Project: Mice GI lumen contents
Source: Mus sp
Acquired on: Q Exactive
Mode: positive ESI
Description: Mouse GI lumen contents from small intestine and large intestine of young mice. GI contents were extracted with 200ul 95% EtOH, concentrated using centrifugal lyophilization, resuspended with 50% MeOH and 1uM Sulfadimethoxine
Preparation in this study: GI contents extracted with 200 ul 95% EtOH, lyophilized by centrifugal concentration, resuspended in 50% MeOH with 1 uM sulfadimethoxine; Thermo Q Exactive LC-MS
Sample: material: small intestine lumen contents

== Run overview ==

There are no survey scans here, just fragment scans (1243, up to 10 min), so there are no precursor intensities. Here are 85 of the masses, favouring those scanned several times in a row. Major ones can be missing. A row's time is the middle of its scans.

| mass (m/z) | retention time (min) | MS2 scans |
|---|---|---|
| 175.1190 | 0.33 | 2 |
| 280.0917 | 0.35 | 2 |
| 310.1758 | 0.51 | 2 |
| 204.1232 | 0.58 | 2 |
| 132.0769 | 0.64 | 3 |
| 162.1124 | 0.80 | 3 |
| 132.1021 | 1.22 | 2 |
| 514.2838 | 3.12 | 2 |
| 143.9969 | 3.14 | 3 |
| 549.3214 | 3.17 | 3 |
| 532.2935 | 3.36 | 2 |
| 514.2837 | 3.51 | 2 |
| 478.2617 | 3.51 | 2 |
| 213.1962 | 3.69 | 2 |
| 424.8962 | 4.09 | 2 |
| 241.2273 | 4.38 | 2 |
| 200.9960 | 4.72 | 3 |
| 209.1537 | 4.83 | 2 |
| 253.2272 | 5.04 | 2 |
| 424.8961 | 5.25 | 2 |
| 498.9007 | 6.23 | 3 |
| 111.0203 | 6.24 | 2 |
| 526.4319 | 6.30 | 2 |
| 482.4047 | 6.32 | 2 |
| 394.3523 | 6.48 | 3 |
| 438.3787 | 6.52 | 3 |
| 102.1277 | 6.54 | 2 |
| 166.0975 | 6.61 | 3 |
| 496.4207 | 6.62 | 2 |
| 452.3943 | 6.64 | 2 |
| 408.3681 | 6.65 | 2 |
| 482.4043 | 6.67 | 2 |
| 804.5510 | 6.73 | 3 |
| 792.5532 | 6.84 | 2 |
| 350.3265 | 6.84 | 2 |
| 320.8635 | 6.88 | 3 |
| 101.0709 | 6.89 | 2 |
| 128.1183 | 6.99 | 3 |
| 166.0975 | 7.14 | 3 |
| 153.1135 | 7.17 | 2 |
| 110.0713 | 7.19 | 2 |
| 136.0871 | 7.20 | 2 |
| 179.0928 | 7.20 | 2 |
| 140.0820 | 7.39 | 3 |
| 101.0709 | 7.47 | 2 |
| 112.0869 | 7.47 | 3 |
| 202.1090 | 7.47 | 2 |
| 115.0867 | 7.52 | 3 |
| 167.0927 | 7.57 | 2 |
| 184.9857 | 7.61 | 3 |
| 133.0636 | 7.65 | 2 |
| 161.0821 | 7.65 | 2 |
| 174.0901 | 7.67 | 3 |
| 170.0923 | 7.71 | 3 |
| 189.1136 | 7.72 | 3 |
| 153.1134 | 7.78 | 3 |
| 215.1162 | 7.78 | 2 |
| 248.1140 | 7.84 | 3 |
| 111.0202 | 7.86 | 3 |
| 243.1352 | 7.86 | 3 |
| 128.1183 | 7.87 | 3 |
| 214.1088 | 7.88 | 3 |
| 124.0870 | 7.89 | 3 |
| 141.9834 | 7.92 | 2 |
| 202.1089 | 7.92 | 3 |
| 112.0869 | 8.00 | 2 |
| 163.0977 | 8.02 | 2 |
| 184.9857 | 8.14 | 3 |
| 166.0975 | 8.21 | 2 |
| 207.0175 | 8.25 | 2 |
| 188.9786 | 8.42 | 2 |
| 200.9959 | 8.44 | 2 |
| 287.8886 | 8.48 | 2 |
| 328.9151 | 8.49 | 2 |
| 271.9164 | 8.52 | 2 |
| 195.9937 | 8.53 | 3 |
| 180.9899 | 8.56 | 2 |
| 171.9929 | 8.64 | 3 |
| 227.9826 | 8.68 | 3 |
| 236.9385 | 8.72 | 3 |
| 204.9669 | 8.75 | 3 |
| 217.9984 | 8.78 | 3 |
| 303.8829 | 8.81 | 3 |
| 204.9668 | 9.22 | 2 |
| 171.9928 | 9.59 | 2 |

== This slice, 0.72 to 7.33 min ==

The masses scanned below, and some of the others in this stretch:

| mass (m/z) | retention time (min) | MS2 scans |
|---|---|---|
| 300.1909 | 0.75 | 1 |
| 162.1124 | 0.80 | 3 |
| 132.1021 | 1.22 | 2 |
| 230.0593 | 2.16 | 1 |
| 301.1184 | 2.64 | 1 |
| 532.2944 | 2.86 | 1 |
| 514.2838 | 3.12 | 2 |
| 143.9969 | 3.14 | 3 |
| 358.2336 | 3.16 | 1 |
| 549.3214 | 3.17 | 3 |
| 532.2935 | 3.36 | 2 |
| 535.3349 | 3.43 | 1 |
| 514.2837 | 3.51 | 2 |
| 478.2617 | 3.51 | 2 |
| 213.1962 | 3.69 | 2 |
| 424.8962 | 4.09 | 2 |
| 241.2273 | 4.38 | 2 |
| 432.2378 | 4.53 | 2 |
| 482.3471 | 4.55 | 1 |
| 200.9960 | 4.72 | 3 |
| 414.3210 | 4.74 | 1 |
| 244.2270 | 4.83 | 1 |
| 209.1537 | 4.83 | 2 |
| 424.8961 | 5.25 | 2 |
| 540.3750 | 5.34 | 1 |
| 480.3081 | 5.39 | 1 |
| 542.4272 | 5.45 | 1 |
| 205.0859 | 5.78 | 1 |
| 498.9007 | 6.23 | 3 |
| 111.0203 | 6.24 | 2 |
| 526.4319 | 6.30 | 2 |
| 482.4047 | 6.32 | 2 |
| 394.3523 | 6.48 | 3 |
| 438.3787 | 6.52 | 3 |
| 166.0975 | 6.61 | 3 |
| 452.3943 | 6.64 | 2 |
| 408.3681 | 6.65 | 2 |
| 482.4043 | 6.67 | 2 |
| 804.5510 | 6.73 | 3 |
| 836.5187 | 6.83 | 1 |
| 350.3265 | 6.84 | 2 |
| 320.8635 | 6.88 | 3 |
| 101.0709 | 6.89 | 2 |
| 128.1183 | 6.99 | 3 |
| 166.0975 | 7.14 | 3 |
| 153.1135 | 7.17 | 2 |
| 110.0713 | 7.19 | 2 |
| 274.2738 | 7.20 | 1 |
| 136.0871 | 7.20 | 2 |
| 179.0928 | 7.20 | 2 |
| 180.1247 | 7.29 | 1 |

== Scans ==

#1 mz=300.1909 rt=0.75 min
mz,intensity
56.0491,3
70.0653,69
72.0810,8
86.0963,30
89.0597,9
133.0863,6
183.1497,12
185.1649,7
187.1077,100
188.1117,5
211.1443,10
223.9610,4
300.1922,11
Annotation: Likely formula C14H25N3O4 ([M+H]+, ion C14H26N3O4+).
Peak formulas, by exact mass: 70.0653 C4H8N+; 72.0810 C4H10N+; 86.0963 C5H12N+; 183.1497 C10H19N2O+; 185.1649 C10H21N2O+; 187.1077 C8H15N2O3+; 211.1443 C11H19N2O2+ (C3H7NO2 lost); 300.1922 C14H26N3O4+ (precursor)
Chance of each structure for C14H25N3O4 [M+H]+: Ile-Pro-Ala, CCC(C)C(N)C(=O)N1CCCC1C(=O)NC(C)C(=O)O: 0.16; Leu-Pro-Ala, CC(C)CC(N)C(=O)N1CCCC1C(=O)NC(C)C(=O)O: 0.11; not listed: 0.73

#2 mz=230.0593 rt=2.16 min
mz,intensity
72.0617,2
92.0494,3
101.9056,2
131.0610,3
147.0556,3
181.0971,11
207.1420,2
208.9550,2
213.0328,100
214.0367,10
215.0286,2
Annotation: Best ion formula, uncertain: C8H12N3O3S+.
Peak formulas, by exact mass: 213.0328 C8H9N2O3S+ (NH3 lost)

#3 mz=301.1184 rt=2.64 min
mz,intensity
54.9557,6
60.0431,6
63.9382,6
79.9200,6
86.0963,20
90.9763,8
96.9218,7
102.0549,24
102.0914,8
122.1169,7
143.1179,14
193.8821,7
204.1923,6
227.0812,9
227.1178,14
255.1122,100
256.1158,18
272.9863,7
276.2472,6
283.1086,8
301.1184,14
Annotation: Likely formula C16H16N2O4 ([M+H]+, ion C16H17N2O4+).
Peak formulas, by exact mass: 102.0549 C4H8NO2+; 227.0812 C13H11N2O2+ (C3H6O2 lost); 227.1178 C14H15N2O+ (C2H2O3 lost); 255.1122 C15H15N2O2+ (CH2O2 lost); 283.1086 C16H15N2O3+ (H2O lost); 301.1184 C16H17N2O4+ (precursor)

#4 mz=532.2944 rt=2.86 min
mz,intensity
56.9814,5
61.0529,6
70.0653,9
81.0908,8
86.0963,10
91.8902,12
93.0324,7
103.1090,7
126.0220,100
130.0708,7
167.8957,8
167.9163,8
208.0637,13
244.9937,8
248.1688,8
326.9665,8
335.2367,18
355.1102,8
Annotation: Best ion formula, uncertain: C26H46NO8S+.
Peak formulas, by exact mass: 70.0653 C4H8N+; 86.0963 C5H12N+; 126.0220 C2H8NO3S+; 208.0637 C7H14NO4S+; 248.1688 C12H26NO2S+; 335.2367 C24H31O+
Chance of each structure for C26H45NO8S [M+H]+: CC(CCC(=O)NCCS(=O)(=O)O)C1CCC2(O)C3C(O)CC4CC(O)CC(O)C4(C)C3CCC12C: 0.12; CC(CCC(=O)NCCS(=O)(=O)O)C1CCC2C3C(O)CC4C(O)C(O)CCC4(C)C3CC(O)C12C: 0.05; CCC12CCC(O)CC1C(O)C(O)C1C3CCC(C(C)CCC(=O)NCCS(=O)(=O)O)C3C(O)CC12: 0.04; CC(CCC(=O)NCCS(=O)(=O)O)C1CCC2C3C(O)C(O)C4CC(O)CCC4(C)C3CC(O)C12C (in silico): 0.03; not listed: 0.76

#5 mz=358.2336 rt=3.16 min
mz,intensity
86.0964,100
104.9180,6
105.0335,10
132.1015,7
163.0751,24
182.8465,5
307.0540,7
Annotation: Best ion formula, uncertain: C17H32N3O5+.
Peak formulas, by exact mass: 86.0964 C5H12N+; 105.0335 C7H5O+; 132.1015 C6H14NO2+; 163.0751 C10H11O2+

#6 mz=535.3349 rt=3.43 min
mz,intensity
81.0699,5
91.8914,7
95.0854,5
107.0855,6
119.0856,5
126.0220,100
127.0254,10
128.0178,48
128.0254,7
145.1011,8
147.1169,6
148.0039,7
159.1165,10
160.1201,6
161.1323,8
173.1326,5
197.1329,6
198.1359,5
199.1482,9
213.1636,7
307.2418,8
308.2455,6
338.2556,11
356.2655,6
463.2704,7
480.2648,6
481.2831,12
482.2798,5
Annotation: Fragments with one fitting formula: 161.1323 C12H17+, 159.1165 C12H15+, 147.1169 C11H15+, 145.1011 C11H13+, 107.0855 C8H11+, 95.0854 C7H11+, 81.0699 C6H9+.

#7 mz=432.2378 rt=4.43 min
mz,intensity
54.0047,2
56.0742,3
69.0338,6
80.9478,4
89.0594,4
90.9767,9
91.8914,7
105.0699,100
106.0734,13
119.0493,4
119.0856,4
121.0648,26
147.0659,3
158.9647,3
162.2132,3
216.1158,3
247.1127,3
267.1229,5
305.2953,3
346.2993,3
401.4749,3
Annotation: Likely formula C24H30O6 ([M+NH4]+, ion C24H34NO6+).
Peak formulas, by exact mass: 69.0338 C4H5O+; 105.0699 C8H9+; 119.0493 C8H7O+; 121.0648 C8H9O+; 267.1229 C14H19O5+

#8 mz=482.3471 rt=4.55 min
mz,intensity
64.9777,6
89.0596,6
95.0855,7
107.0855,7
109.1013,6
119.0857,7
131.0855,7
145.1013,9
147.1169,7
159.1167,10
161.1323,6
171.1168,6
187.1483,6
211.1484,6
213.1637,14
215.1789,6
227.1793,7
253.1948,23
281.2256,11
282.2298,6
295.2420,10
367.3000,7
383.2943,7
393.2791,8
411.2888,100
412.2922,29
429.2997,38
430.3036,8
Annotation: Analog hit: trihydroxycholestanoic acid | CC(CCCC(C)C1CCC2C3C(O)CC4CC(O)CCC4(C)C3CC(O)C12C)C(=O)O | [M+NH4]+ | delta +13.9793 | +O -H2. Formula C27H44O6, [M+NH4]+. The scaffold is a hypothesis.
Peak formulas, by exact mass: 95.0855 C7H11+; 107.0855 C8H11+; 109.1013 C8H13+; 119.0857 C9H11+; 131.0855 C10H11+; 145.1013 C11H13+; 147.1169 C11H15+; 159.1167 C12H15+; 161.1323 C12H17+; 171.1168 C13H15+; 187.1483 C14H19+; 213.1637 C16H21+; 215.1789 C16H23+; 227.1793 C17H23+; 253.1948 C19H25+; 393.2791 C27H37O2+; 411.2888 C27H39O3+; 429.2997 C27H41O4+ (2 H2O + NH3 lost)

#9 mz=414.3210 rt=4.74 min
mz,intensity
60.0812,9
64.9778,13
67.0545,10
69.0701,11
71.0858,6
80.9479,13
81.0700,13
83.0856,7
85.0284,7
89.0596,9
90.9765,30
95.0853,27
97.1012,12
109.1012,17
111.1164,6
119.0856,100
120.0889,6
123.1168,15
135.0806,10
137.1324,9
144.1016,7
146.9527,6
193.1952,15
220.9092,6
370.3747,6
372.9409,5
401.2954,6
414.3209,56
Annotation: Ion formula C23H44NO5+; adduct and structure open.
Peak formulas, by exact mass: 60.0812 C3H10N+; 67.0545 C5H7+; 69.0701 C5H9+; 71.0858 C5H11+; 81.0700 C6H9+; 83.0856 C6H11+; 85.0284 C4H5O2+; 95.0853 C7H11+; 97.1012 C7H13+; 109.1012 C8H13+; 111.1164 C8H15+; 119.0856 C9H11+; 123.1168 C9H15+; 135.0806 C9H11O+; 137.1324 C10H17+; 144.1016 C7H14NO2+; 193.1952 C14H25+; 414.3209 C23H44NO5+ (precursor)

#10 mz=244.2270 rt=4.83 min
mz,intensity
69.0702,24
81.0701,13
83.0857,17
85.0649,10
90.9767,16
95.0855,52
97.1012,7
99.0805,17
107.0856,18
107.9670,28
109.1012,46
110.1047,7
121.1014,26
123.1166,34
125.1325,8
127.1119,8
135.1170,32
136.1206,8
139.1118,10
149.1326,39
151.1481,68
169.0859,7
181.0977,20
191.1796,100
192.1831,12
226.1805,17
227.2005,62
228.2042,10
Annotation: Ion formula C14H30NO2+; adduct and structure open.
Peak formulas, by exact mass: 69.0702 C5H9+; 81.0701 C6H9+; 83.0857 C6H11+; 85.0649 C5H9O+; 95.0855 C7H11+; 97.1012 C7H13+; 99.0805 C6H11O+; 107.0856 C8H11+; 109.1012 C8H13+; 121.1014 C9H13+; 123.1166 C9H15+; 125.1325 C9H17+; 127.1119 C8H15O+; 149.1326 C11H17+; 151.1481 C11H19+; 191.1796 C14H23+ (2 H2O + NH3 lost); 227.2005 C14H27O2+ (NH3 lost)

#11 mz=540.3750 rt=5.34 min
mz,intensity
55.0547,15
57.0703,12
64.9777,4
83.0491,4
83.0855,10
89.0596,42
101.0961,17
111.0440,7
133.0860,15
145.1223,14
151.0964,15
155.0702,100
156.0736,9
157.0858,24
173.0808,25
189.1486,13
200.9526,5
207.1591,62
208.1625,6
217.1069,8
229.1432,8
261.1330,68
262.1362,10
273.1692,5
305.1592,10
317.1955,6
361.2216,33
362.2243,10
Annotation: Likely formula C26H50O10 ([M+NH4]+, ion C26H54NO10+).
Peak formulas, by exact mass: 55.0547 C4H7+; 57.0703 C4H9+; 83.0855 C6H11+; 89.0596 C4H9O2+; 101.0961 C6H13O+; 111.0440 C6H7O2+; 133.0860 C6H13O3+; 145.1223 C8H17O2+; 151.0964 C6H15O4+; 155.0702 C8H11O3+; 157.0858 C8H13O3+; 173.0808 C8H13O4+; 189.1486 C10H21O3+; 207.1591 C10H23O4+; 217.1069 C10H17O5+; 229.1432 C12H21O4+; 261.1330 C12H21O6+; 273.1692 C14H25O5+
Chance of each structure for C26H50O10 [M+NH4]+: bis[2-[2-(2-butoxyethoxy)ethoxy]ethyl] hexanedioate, CCCCOCCOCCOCCOC(=O)CCCCC(=O)OCCOCCOCCOCCCC: 0.47; not listed: 0.53

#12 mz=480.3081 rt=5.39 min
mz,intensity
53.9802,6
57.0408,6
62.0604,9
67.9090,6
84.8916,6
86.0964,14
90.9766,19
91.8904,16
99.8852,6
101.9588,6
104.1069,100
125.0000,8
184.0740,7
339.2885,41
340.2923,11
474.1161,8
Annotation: Ion formula C23H47NO7P+; adduct and structure open. Likely class: Glycerophospholipids. This scan alone may not settle the call.
Peak formulas, by exact mass: 62.0604 C2H8NO+; 86.0964 C5H12N+; 104.1069 C5H14NO+; 125.0000 C2H6O4P+; 184.0740 C5H15NO4P+; 339.2885 C21H39O3+

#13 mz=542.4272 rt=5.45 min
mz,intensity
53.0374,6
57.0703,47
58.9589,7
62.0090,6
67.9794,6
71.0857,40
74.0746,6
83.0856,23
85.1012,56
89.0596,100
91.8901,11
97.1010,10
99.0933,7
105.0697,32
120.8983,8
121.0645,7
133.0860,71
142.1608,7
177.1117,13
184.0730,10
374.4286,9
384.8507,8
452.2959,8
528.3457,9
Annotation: Likely formula C27H56O9 ([M+NH4]+, ion C27H60NO9+). Likely class: Organooxygen compounds.
Peak formulas, by exact mass: 57.0703 C4H9+; 71.0857 C5H11+; 83.0856 C6H11+; 85.1012 C6H13+; 89.0596 C4H9O2+; 97.1010 C7H13+; 105.0697 C8H9+; 121.0645 C8H9O+; 133.0860 C6H13O3+; 177.1117 C8H17O4+

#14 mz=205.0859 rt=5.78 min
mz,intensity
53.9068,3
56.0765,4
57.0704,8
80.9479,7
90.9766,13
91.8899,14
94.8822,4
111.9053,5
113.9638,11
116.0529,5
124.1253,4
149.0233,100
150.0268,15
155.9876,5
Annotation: Ion formula C12H13O3+; adduct and structure open.
Peak formulas, by exact mass: 57.0704 C4H9+; 149.0233 C8H5O3+ (C4H8 lost)
Chance of each structure for C12H14O4 [M+H-H2O]+: Diethyl phthalate, CCOC(=O)c1ccccc1C(=O)OCC: 0.21; Monobutyl phthalate, CCCCOC(=O)c1ccccc1C(=O)O: 0.10; not listed: 0.69

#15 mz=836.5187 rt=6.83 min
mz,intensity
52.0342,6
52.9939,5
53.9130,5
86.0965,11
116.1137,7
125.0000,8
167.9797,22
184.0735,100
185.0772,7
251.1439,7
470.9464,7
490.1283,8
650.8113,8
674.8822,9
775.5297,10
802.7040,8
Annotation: The ion is best explained as C49H75NO8P+.
Peak formulas, by exact mass: 86.0965 C5H12N+; 125.0000 C2H6O4P+; 184.0735 C5H15NO4P+; 251.1439 C18H19O+

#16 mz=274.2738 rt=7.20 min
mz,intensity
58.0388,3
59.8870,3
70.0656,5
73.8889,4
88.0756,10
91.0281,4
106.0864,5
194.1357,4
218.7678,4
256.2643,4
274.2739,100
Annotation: Ion formula C16H36NO2+; adduct and structure open.
Peak formulas, by exact mass: 70.0656 C4H8N+; 88.0756 C4H10NO+; 106.0864 C4H12NO2+; 256.2643 C16H34NO+ (H2O lost); 274.2739 C16H36NO2+ (precursor)

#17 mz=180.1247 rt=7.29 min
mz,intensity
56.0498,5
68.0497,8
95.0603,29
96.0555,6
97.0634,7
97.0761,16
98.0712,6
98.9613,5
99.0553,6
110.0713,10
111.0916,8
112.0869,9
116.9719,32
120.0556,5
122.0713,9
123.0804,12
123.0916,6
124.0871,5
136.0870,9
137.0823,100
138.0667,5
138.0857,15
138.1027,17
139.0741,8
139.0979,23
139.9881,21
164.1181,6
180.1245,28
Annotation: Ion formula C8H14N5+; adduct and structure open.
Peak formulas, by exact mass: 56.0498 C3H6N+; 68.0497 C4H6N+; 95.0603 C5H7N2+ (C3H7N3 lost); 96.0555 C4H6N3+ (C4H8N2 lost); 97.0761 C5H9N2+ (C3H5N3 lost); 98.0712 C4H8N3+ (C4H6N2 lost); 110.0713 C5H8N3+ (C3H6N2 lost); 111.0916 C6H11N2+ (C2H3N3 lost); 112.0869 C5H10N3+ (C3H4N2 lost); 120.0556 C6H6N3+ (C2H8N2 lost); 122.0713 C6H8N3+ (C2H6N2 lost); 123.0916 C7H11N2+ (CH3N3 lost); 124.0871 C6H10N3+ (C2H4N2 lost); 136.0870 C7H10N3+ (CH4N2 lost); 137.0823 C6H9N4+ (C2H5N lost); 138.1027 C7H12N3+ (CH2N2 lost); 139.0979 C6H11N4+ (C2H3N lost); 180.1245 C8H14N5+ (precursor)

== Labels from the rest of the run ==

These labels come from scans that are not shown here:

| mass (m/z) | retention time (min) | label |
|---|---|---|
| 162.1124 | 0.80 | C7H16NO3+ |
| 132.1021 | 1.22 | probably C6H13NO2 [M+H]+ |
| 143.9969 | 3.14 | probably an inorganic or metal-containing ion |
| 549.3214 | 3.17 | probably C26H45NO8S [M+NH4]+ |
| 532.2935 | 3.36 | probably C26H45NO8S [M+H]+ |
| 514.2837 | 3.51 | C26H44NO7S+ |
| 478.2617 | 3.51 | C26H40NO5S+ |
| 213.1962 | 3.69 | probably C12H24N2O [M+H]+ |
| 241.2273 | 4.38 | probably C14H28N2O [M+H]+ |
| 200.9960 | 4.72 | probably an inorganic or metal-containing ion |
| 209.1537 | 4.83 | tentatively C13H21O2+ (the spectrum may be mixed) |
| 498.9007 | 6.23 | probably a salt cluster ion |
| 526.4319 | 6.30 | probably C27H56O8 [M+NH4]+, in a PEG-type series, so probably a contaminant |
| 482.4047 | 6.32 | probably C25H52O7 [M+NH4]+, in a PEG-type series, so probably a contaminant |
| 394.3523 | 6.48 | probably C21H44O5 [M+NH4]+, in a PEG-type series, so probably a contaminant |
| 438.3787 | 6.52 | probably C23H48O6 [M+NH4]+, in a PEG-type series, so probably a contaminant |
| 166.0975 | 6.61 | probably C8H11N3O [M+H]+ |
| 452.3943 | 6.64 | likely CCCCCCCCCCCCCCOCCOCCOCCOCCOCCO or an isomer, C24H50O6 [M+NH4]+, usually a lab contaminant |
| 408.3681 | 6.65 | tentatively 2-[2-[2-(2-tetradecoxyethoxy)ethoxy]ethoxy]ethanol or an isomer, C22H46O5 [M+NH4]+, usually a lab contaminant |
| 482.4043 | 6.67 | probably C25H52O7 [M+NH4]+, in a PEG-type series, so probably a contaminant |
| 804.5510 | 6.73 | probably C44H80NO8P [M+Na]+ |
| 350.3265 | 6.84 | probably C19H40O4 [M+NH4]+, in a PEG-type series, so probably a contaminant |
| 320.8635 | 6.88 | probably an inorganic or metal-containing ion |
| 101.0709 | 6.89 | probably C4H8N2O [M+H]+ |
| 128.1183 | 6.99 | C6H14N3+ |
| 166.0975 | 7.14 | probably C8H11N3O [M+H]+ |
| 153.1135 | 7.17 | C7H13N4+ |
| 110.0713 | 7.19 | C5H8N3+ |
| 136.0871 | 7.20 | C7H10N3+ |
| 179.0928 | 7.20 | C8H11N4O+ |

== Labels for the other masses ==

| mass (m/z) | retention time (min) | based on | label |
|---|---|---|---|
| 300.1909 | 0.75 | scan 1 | probably C14H25N3O4 [M+H]+ |
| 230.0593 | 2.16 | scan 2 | tentatively C8H12N3O3S+ |
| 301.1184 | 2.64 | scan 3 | probably C16H16N2O4 [M+H]+ |
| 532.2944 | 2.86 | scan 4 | tentatively C26H46NO8S+ |
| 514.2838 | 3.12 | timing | probably [M+H-H2O]+ of the molecule that gives 549.3214 (C26H45NO8S) |
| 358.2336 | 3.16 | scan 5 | tentatively C17H32N3O5+ |
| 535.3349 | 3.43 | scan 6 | unassigned |
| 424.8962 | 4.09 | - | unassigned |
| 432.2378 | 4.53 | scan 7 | probably C24H30O6 [M+NH4]+ |
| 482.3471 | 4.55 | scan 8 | probably C27H44O6 [M+NH4]+ |
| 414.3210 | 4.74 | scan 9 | C23H44NO5+ |
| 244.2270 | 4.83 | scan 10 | C14H30NO2+ |
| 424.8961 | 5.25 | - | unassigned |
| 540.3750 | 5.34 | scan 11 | probably C26H50O10 [M+NH4]+ |
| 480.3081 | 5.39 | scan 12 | probably C23H47NO7P+ |
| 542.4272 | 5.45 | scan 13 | probably C27H56O9 [M+NH4]+ |
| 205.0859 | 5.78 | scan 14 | C12H13O3+ |
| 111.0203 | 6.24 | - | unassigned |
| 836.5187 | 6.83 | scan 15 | C49H75NO8P+ |
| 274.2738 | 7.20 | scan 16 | C16H36NO2+ |
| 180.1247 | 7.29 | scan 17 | C8H14N5+ |

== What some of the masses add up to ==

- At 3.17 min, 2 masses probably come from one molecule, C26H45NO8S: 549.3214 [M+NH4]+ and 514.2838 [M+H-H2O]+.